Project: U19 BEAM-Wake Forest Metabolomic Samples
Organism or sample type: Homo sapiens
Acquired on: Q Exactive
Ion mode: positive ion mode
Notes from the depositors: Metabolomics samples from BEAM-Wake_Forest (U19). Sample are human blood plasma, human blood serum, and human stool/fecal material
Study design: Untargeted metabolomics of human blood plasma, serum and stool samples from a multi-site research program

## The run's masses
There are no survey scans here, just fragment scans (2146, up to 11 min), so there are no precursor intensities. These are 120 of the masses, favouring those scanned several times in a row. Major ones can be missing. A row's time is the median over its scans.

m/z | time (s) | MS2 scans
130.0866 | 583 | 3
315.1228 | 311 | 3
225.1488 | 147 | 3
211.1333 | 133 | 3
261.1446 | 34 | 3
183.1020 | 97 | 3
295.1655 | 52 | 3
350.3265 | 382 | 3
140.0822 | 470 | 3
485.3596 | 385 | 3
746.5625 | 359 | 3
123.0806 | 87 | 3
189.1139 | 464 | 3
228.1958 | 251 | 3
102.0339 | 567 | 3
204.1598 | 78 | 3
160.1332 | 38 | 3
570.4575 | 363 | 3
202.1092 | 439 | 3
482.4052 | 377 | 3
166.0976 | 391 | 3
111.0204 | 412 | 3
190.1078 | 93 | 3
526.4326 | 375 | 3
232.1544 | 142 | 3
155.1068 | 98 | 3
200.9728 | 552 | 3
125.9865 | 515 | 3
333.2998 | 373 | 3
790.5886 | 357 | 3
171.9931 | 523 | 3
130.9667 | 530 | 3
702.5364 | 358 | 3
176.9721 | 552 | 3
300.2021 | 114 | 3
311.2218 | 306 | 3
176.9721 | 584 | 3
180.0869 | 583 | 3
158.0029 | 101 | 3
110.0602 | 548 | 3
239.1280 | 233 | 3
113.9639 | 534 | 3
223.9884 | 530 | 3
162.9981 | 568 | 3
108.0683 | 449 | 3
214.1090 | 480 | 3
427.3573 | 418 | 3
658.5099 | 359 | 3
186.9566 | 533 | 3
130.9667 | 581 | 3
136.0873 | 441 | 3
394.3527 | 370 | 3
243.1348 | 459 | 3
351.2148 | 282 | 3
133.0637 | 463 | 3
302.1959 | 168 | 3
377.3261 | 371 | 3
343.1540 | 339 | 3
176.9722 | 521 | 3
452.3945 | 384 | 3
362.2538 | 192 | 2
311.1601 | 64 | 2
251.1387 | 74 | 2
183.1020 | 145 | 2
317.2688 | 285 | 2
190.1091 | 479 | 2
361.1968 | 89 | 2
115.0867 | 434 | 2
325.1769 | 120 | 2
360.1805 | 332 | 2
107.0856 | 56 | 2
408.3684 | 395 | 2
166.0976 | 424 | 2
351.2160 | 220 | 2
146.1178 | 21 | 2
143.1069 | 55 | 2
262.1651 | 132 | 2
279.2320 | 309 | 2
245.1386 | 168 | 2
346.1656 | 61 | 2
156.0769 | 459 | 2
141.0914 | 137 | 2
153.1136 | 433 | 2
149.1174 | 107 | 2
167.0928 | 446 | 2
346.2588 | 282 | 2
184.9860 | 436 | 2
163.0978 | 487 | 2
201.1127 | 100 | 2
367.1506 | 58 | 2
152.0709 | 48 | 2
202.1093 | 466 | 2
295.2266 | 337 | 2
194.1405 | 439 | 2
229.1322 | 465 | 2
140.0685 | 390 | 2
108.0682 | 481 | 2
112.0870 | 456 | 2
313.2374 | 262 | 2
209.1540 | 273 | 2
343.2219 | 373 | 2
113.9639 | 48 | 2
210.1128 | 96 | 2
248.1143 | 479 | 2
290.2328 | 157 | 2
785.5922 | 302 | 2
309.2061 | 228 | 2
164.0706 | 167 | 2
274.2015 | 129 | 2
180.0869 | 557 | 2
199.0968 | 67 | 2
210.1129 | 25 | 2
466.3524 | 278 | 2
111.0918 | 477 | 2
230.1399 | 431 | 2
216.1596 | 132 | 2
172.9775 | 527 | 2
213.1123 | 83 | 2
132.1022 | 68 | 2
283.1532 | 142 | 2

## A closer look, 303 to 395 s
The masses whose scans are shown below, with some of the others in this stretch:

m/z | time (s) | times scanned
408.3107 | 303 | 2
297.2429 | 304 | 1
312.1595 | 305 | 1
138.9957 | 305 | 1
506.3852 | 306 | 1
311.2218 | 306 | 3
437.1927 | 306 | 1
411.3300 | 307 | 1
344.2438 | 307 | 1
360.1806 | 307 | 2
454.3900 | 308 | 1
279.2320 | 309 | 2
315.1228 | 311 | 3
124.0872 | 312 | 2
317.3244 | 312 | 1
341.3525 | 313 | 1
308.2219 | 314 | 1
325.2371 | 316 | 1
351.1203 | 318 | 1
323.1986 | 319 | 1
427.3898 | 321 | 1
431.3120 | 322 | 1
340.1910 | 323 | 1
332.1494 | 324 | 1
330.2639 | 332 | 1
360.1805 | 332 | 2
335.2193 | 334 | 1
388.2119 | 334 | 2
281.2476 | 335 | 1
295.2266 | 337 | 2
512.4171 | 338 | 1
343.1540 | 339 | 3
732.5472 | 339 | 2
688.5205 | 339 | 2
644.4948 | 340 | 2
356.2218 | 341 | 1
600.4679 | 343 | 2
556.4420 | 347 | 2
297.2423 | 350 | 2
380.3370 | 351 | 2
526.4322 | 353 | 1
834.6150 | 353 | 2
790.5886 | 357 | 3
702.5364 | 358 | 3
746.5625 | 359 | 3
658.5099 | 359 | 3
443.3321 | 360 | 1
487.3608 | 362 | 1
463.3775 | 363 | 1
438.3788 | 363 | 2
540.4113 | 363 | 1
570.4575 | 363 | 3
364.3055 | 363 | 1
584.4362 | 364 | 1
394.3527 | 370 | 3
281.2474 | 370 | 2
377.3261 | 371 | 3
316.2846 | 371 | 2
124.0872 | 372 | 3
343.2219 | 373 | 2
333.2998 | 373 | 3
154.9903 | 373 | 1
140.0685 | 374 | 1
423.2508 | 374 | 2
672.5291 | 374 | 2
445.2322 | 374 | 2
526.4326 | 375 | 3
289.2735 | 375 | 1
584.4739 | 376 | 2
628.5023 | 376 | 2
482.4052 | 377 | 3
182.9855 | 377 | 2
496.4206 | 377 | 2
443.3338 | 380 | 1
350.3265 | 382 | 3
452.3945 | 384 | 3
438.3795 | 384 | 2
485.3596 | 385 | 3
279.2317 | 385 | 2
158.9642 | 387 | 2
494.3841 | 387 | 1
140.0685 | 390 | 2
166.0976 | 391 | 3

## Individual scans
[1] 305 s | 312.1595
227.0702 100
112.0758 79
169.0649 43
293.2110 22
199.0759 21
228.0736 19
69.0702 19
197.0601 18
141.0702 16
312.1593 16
[M+H]+ of C19H21NO3; best candidate, uncertain: Piperettine, O=C(C=CC=CC=Cc1ccc2c(c1)OCO2)N1CCCCC1. Class: Benzodioxoles.
Possible structures for C19H21NO3 [M+H]+ (probability): Piperettine, O=C(C=CC=CC=Cc1ccc2c(c1)OCO2)N1CCCCC1: 0.69; something else: 0.31

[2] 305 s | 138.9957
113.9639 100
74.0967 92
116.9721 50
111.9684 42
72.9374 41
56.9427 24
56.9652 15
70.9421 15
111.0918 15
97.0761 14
Reads as inorganic or metal-containing ion.

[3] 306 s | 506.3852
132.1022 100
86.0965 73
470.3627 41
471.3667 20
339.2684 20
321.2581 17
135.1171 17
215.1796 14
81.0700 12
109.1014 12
[M+H]+ of C30H51NO5; probably leucinodeoxycholic acid, CC(C)CC(NC(=O)CCC(C)C1CCC2C3CCC4CC(O)CCC4(C)C3CC(O)C12C)C(=O)O or a near isomer. Class: Steroids and steroid derivatives.

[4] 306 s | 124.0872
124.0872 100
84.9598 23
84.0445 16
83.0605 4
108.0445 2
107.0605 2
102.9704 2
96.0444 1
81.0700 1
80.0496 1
Best ion formula, uncertain: C6H10N3+. The call may need more than this one scan.

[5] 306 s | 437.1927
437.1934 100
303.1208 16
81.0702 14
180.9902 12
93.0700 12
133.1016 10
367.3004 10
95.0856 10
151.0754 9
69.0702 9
Best ion formula, uncertain: C24H30NaO6+. This scan alone may not settle the call.

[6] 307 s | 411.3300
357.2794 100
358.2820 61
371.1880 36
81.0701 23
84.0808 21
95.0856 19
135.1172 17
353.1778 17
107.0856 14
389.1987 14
The ion is C24H44NO4+. What was isolated is the M+1 isotope of that ion.

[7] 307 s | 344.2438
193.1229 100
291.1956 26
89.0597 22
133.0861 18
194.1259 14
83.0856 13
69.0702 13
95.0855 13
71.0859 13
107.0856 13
Best ion formula, uncertain: C18H34NO5+. Another ion of the same compound would help confirm this.

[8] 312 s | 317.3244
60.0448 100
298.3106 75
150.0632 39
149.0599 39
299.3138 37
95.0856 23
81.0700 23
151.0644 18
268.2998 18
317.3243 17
Fragments with one fitting formula: 95.0856 C7H11+, 81.0700 C6H9+, 60.0448 C2H6NO+.

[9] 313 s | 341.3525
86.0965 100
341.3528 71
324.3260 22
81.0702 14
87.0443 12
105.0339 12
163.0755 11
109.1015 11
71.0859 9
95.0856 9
Losses from the precursor: NH3 to 324.3260. Likely formula C21H44N2O ([M+H]+, ion C21H45N2O+). This scan alone may not settle the call.

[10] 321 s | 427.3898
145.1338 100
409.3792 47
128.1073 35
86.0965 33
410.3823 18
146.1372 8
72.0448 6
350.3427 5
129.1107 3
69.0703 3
Likely formula C25H50N2O3 ([M+H]+, ion C25H51N2O3+).
Possible structures for C25H50N2O3 [M+H]+ (probability): CCCCCCC(O)CCCCCCCCCCC(=O)NCCCCCNC(C)=O (in silico): 0.13; something else: 0.87

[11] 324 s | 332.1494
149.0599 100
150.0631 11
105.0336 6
The ion is C18H22NO5+. Class: Benzene and substituted derivatives.

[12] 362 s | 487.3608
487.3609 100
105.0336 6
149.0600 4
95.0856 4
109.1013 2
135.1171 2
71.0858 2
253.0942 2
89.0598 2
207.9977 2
Likely formula C25H52O7 ([M+Na]+, ion C25H52NaO7+). Class: Organooxygen compounds. Another ion of the same compound would help confirm this.

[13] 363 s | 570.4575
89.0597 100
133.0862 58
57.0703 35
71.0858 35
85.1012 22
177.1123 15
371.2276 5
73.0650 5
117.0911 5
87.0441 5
Tentatively CCCCCCCCCCCCCOCCOCCOCCOCCOCCOCCOCCOCCO or a related isomer (C29H60O9, [M+NH4]+). Class: Organooxygen compounds.
Possible structures for C29H60O9 [M+NH4]+ (probability): CCCCCCCCCCCCCOCCOCCOCCOCCOCCOCCOCCOCCO: 0.41; CC(C)CCCCCCCCCCOCCOCCOCCOCCOCCOCCOCCOCCO: 0.10; something else: 0.49

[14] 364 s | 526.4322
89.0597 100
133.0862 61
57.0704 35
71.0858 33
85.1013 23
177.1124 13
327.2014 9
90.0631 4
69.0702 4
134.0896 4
Tentatively CCCCCCCCCCCCCOCCOCCOCCOCCOCCOCCOCCO or a related isomer (C27H56O8, [M+NH4]+). Class: Organooxygen compounds.

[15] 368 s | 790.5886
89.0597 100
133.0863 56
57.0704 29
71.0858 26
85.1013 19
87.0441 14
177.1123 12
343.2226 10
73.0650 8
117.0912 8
Likely formula C39H80O14 ([M+NH4]+, ion C39H84NO14+). Class: Organooxygen compounds.
Possible structures for C39H80O14 [M+NH4]+ (probability): CCCCCCCCCCCCCOCCOCCOCCOCCOCCOCCOCCOCCOCCOCCOCCOCCOCCO: 0.26; CC(C)CCCCCCCCCCOCCOCCOCCOCCOCCOCCOCCOCCOCCOCCOCCOCCOCCO: 0.05; something else: 0.69

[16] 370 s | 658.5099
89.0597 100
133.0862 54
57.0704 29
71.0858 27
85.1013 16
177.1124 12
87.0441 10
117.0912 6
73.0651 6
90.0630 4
Tentatively C13-Alcohol-10-ethoxylate, CCCCCCCCCCCCCOCCOCCOCCOCCOCCOCCOCCOCCOCCOCCO or a related isomer (C33H68O11, [M+NH4]+). Class: Organooxygen compounds.
Possible structures for C33H68O11 [M+NH4]+ (probability): C13-Alcohol-10-ethoxylate, CCCCCCCCCCCCCOCCOCCOCCOCCOCCOCCOCCOCCOCCOCCO: 0.38; CC(C)CCCCCCCCCCOCCOCCOCCOCCOCCOCCOCCOCCOCCOCCO: 0.04; something else: 0.58

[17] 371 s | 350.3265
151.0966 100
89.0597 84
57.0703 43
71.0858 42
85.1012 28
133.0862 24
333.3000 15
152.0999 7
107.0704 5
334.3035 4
Losses from the precursor: NH3 to 333.3000. Tentatively 2-[2-(2-tridecoxyethoxy)ethoxy]ethanol, CCCCCCCCCCCCCOCCOCCOCCO or a related isomer (C19H40O4, [M+NH4]+). Class: Organooxygen compounds.

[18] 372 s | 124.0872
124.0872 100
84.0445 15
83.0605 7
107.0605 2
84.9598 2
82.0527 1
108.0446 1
Losses from the precursor: NH3 to 107.0605. Best ion formula, uncertain: C6H10N3+.

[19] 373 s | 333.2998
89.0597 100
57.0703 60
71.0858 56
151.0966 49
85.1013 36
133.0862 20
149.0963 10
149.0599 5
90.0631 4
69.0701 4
Tentatively 2-[2-(2-tridecoxyethoxy)ethoxy]ethanol, CCCCCCCCCCCCCOCCOCCOCCO or a related isomer (C19H40O4, [M+H]+). Class: Organooxygen compounds.

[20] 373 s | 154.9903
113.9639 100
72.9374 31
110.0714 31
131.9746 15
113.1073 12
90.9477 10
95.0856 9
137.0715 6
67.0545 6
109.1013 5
Likely iron adduct ion: FeC4H7N2O+.

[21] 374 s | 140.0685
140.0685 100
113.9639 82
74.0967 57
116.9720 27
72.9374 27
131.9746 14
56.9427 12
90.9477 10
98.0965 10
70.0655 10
Fragments with one fitting formula: 70.0655 C4H8N+.

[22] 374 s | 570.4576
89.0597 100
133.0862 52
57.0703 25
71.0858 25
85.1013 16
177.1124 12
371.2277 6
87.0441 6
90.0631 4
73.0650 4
Tentatively CCCCCCCCCCCCCOCCOCCOCCOCCOCCOCCOCCOCCO or a related isomer (C29H60O9, [M+NH4]+). Class: Organooxygen compounds.
Possible structures for C29H60O9 [M+NH4]+ (probability): CCCCCCCCCCCCCOCCOCCOCCOCCOCCOCCOCCOCCO: 0.41; CC(C)CCCCCCCCCCOCCOCCOCCOCCOCCOCCOCCOCCO: 0.10; something else: 0.49

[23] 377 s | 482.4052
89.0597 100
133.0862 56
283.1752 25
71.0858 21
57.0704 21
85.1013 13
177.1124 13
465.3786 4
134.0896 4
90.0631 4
Likely formula C25H52O7 ([M+NH4]+, ion C25H56NO7+). Class: Organooxygen compounds.
Possible structures for C25H52O7 [M+NH4]+ (probability): CCCCCCCCCCCCCOCCOCCOCCOCCOCCOCCO: 0.28; CCCCCCCCCCCC(C)OCCOCCOCCOCCOCCOCCO (in silico): 0.06; something else: 0.66

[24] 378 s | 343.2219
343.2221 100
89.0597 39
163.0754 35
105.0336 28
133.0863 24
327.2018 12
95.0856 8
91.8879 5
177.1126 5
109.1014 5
Fragments with one fitting formula: 133.0863 C6H13O3+, 109.1014 C8H13+, 95.0856 C7H11+, 89.0597 C4H9O2+. Possible markers: 133.0863 (polyethylene glycol unit), 89.0597 (polyethylene glycol unit). Candidate ion formulas, none certain: C17H31N2O5+ 0.12.

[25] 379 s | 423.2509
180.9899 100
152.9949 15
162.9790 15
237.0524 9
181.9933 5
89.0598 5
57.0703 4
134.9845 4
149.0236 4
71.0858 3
[M+H]+ of C20H39O7P; best candidate, uncertain: dibutyl 2-dibutoxyphosphorylbutanedioate, CCCCOC(=O)CC(C(=O)OCCCC)P(=O)(OCCCC)OCCCC.
Possible structures for C20H39O7P [M+H]+ (probability): dibutyl 2-dibutoxyphosphorylbutanedioate, CCCCOC(=O)CC(C(=O)OCCCC)P(=O)(OCCCC)OCCCC: 0.62; something else: 0.38

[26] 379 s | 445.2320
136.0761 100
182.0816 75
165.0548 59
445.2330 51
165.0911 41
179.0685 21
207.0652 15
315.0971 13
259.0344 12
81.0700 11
Appears at about the same time as scan 25, and the two masses fit one molecule, C20H39O7P, as [M+H]+ there and [M+Na]+ here. So this ion is probably C20H39NaO7P+.
Possible structures for C20H39O7P [M+Na]+ (probability): dibutyl 2-dibutoxyphosphorylbutanedioate, CCCCOC(=O)CC(C(=O)OCCCC)P(=O)(OCCCC)OCCCC: 0.29; CC(C)COC(=O)CC(C(=O)OCC(C)C)P(=O)(OCC(C)C)OCC(C)C (in silico): 0.03; something else: 0.68

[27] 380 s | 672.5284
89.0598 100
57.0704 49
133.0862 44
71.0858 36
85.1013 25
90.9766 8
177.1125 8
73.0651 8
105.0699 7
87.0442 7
Tentatively CCCCCCCCCCCCCCOCCOCCOCCOCCOCCOCCOCCOCCOCCOCCO or a related isomer (C34H70O11, [M+NH4]+). Class: Organooxygen compounds.

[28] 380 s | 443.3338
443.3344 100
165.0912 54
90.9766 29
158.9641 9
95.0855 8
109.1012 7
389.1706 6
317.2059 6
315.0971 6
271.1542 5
Fragments with one fitting formula: 109.1012 C8H13+, 95.0855 C7H11+.

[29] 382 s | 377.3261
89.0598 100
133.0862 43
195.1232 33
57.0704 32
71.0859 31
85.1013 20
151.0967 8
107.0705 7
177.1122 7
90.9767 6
Tentatively 2-[2-[2-(2-tridecoxyethoxy)ethoxy]ethoxy]ethanol, CCCCCCCCCCCCCOCCOCCOCCOCCO or a related isomer (C21H44O5, [M+H]+). Class: Organooxygen compounds.

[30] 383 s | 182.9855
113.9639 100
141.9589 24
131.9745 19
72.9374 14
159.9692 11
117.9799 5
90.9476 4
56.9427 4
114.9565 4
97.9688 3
Reads as inorganic or metal-containing ion.

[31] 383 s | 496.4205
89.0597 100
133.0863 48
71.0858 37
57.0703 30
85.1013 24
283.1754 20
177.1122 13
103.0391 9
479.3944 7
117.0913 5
Tentatively 3,6,9,12,15,18-Hexaoxadotriacontan-1-ol, CCCCCCCCCCCCCCOCCOCCOCCOCCOCCOCCO or a related isomer (C26H54O7, [M+NH4]+). Class: Organooxygen compounds.

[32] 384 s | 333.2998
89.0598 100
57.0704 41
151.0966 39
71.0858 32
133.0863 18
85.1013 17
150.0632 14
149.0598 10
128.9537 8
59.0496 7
Tentatively 2-[2-(2-tridecoxyethoxy)ethoxy]ethanol, CCCCCCCCCCCCCOCCOCCOCCO or a related isomer (C19H40O4, [M+H]+). Class: Organooxygen compounds.

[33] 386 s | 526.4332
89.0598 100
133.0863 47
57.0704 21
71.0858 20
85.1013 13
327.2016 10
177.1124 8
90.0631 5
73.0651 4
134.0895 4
Tentatively CCCCCCCCCCCCCOCCOCCOCCOCCOCCOCCOCCO or a related isomer (C27H56O8, [M+NH4]+). Class: Organooxygen compounds.

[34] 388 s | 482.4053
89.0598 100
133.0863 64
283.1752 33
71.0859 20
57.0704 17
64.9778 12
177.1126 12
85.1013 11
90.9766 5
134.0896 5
Likely formula C25H52O7 ([M+NH4]+, ion C25H56NO7+). Class: Organooxygen compounds.
Possible structures for C25H52O7 [M+NH4]+ (probability): CCCCCCCCCCCCCOCCOCCOCCOCCOCCOCCO: 0.28; CCCCCCCCCCCC(C)OCCOCCOCCOCCOCCOCCO (in silico): 0.06; something else: 0.66

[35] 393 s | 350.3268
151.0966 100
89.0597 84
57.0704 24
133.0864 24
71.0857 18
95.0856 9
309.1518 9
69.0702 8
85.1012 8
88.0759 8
Tentatively 2-[2-(2-tridecoxyethoxy)ethoxy]ethanol, CCCCCCCCCCCCCOCCOCCOCCO or a related isomer (C19H40O4, [M+NH4]+). Class: Organooxygen compounds.

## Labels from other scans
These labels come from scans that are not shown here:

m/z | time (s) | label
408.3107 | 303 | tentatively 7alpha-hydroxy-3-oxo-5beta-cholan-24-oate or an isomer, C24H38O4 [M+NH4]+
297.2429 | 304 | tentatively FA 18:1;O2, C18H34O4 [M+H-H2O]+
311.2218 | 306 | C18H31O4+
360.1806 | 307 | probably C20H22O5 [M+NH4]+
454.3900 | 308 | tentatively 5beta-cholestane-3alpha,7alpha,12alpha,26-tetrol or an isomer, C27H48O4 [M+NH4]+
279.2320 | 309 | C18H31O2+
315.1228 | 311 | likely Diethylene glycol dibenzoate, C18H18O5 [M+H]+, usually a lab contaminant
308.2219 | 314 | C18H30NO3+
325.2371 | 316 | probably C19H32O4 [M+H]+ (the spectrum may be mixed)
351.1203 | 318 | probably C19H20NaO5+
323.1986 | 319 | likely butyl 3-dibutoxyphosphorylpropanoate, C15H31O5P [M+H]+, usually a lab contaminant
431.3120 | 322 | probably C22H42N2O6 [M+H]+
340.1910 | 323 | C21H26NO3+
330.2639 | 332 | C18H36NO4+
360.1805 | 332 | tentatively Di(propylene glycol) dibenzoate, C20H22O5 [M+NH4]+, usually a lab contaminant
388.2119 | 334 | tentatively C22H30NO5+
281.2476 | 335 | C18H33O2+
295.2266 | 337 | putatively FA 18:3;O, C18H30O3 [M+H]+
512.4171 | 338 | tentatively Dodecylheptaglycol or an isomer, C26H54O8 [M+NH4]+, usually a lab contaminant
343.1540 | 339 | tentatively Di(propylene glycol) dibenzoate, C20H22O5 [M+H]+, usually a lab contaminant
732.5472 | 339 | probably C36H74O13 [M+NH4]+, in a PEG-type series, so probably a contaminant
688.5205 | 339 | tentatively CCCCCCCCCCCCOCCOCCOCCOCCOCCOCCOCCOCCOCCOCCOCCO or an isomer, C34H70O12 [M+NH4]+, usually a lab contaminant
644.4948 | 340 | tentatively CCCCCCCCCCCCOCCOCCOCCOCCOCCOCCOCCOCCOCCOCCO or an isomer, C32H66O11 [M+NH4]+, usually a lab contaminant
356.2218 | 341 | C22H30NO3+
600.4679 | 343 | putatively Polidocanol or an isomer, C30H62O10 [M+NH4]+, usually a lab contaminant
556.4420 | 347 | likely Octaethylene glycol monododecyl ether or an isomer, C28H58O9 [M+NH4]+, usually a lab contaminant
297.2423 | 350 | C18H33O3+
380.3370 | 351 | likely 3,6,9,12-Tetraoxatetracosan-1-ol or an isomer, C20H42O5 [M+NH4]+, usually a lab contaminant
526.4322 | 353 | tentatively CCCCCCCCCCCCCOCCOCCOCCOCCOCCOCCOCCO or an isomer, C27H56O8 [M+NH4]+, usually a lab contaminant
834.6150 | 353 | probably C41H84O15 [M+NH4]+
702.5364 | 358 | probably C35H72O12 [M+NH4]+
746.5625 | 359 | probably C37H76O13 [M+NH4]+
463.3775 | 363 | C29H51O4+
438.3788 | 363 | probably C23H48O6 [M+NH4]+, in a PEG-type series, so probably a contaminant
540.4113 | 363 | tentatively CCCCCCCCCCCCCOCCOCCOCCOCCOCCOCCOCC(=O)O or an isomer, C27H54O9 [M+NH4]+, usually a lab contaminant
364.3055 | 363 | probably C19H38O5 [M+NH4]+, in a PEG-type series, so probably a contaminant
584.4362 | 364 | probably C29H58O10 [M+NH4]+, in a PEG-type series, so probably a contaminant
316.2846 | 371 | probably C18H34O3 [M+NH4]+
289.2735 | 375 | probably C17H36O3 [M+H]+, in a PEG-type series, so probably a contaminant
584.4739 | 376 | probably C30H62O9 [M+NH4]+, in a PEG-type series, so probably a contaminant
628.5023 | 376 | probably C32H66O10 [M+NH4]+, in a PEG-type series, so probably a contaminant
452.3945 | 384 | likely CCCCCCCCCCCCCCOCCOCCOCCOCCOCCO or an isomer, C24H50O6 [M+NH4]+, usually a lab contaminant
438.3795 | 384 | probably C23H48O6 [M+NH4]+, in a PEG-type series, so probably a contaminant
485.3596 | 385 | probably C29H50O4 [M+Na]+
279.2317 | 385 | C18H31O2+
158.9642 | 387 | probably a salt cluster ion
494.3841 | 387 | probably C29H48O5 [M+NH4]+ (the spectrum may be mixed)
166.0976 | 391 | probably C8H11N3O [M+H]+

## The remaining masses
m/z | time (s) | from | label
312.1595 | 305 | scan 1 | tentatively Piperettine, C19H21NO3 [M+H]+
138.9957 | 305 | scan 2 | probably an inorganic or metal-containing ion
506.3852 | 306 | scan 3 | likely leucinodeoxycholic acid or an isomer, C30H51NO5 [M+H]+
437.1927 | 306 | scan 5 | tentatively C24H30NaO6+
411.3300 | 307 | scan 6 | perhaps an isotope peak of C24H44NO4+
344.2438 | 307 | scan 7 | tentatively C18H34NO5+
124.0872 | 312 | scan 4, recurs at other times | tentatively C6H10N3+ (perhaps background, or a peak's tail)
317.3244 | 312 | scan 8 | unknown
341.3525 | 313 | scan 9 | probably C21H44N2O [M+H]+
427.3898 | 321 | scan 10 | probably C25H50N2O3 [M+H]+
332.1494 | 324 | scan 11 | C18H22NO5+
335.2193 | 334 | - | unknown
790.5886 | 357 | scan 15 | probably C39H80O14 [M+NH4]+
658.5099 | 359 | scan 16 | tentatively C13-Alcohol-10-ethoxylate or an isomer, C33H68O11 [M+NH4]+, usually a lab contaminant
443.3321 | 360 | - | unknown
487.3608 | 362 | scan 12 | probably C25H52O7 [M+Na]+
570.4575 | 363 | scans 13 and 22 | tentatively CCCCCCCCCCCCCOCCOCCOCCOCCOCCOCCOCCOCCO or an isomer, C29H60O9 [M+NH4]+, usually a lab contaminant
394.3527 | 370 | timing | probably [M+NH4]+ of the molecule that gives 377.3261 (C21H44O5), usually a lab contaminant
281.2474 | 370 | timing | probably [M+H-H2O]+ of the molecule that gives 316.2846 (C18H34O3)
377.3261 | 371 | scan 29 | tentatively 2-[2-[2-(2-tridecoxyethoxy)ethoxy]ethoxy]ethanol or an isomer, C21H44O5 [M+H]+, usually a lab contaminant
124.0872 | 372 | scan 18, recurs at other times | tentatively C6H10N3+ (perhaps background, or a peak's tail)
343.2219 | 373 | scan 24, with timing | probably [M+2Na-H]+ of the molecule that gives 316.2846 (C18H34O3)
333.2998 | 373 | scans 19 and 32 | tentatively 2-[2-(2-tridecoxyethoxy)ethoxy]ethanol or an isomer, C19H40O4 [M+H]+, usually a lab contaminant
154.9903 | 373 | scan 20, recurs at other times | probably an iron adduct ion (perhaps background, or a peak's tail)
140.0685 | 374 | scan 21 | unknown
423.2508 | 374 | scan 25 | tentatively dibutyl 2-dibutoxyphosphorylbutanedioate, C20H39O7P [M+H]+, usually a lab contaminant
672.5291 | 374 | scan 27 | tentatively CCCCCCCCCCCCCCOCCOCCOCCOCCOCCOCCOCCOCCOCCOCCO or an isomer, C34H70O11 [M+NH4]+, usually a lab contaminant
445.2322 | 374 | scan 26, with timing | probably [M+Na]+ of the molecule that gives 423.2508 (tentatively dibutyl 2-dibutoxyphosphorylbutanedioate), usually a lab contaminant
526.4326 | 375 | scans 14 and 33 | tentatively CCCCCCCCCCCCCOCCOCCOCCOCCOCCOCCOCCO or an isomer, C27H56O8 [M+NH4]+, usually a lab contaminant
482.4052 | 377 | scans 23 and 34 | probably C25H52O7 [M+NH4]+, in a PEG-type series, so probably a contaminant
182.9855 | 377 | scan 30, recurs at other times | probably an inorganic or metal-containing ion (perhaps background, or a peak's tail)
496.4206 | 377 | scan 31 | tentatively 3,6,9,12,15,18-Hexaoxadotriacontan-1-ol or an isomer, C26H54O7 [M+NH4]+, usually a lab contaminant
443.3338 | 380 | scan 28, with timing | probably [M+Na]+ of the molecule that gives 438.3795 (C23H48O6), in a PEG-type series, so probably a contaminant
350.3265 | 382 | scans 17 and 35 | tentatively 2-[2-(2-tridecoxyethoxy)ethoxy]ethanol or an isomer, C19H40O4 [M+NH4]+, usually a lab contaminant
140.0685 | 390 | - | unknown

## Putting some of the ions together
- At 371 s, 2 masses probably come from one molecule, tentatively 2-[2-[2-(2-tridecoxyethoxy)ethoxy]ethoxy]ethanol or an isomer (C21H44O5), usually a lab contaminant: 377.3261 [M+H]+ and 394.3527 [M+NH4]+.
- At 371 s, 3 masses probably come from one molecule, C18H34O3: 316.2846 [M+NH4]+, 281.2474 [M+H-H2O]+ and 343.2219 [M+2Na-H]+.
- At 374 s, 2 masses probably come from one molecule, tentatively dibutyl 2-dibutoxyphosphorylbutanedioate (C20H39O7P), usually a lab contaminant: 423.2508 [M+H]+ and 445.2322 [M+Na]+.
- At 384 s, 2 masses probably come from one molecule, C23H48O6, in a PEG-type series, so probably a contaminant: 438.3795 [M+NH4]+ and 443.3338 [M+Na]+.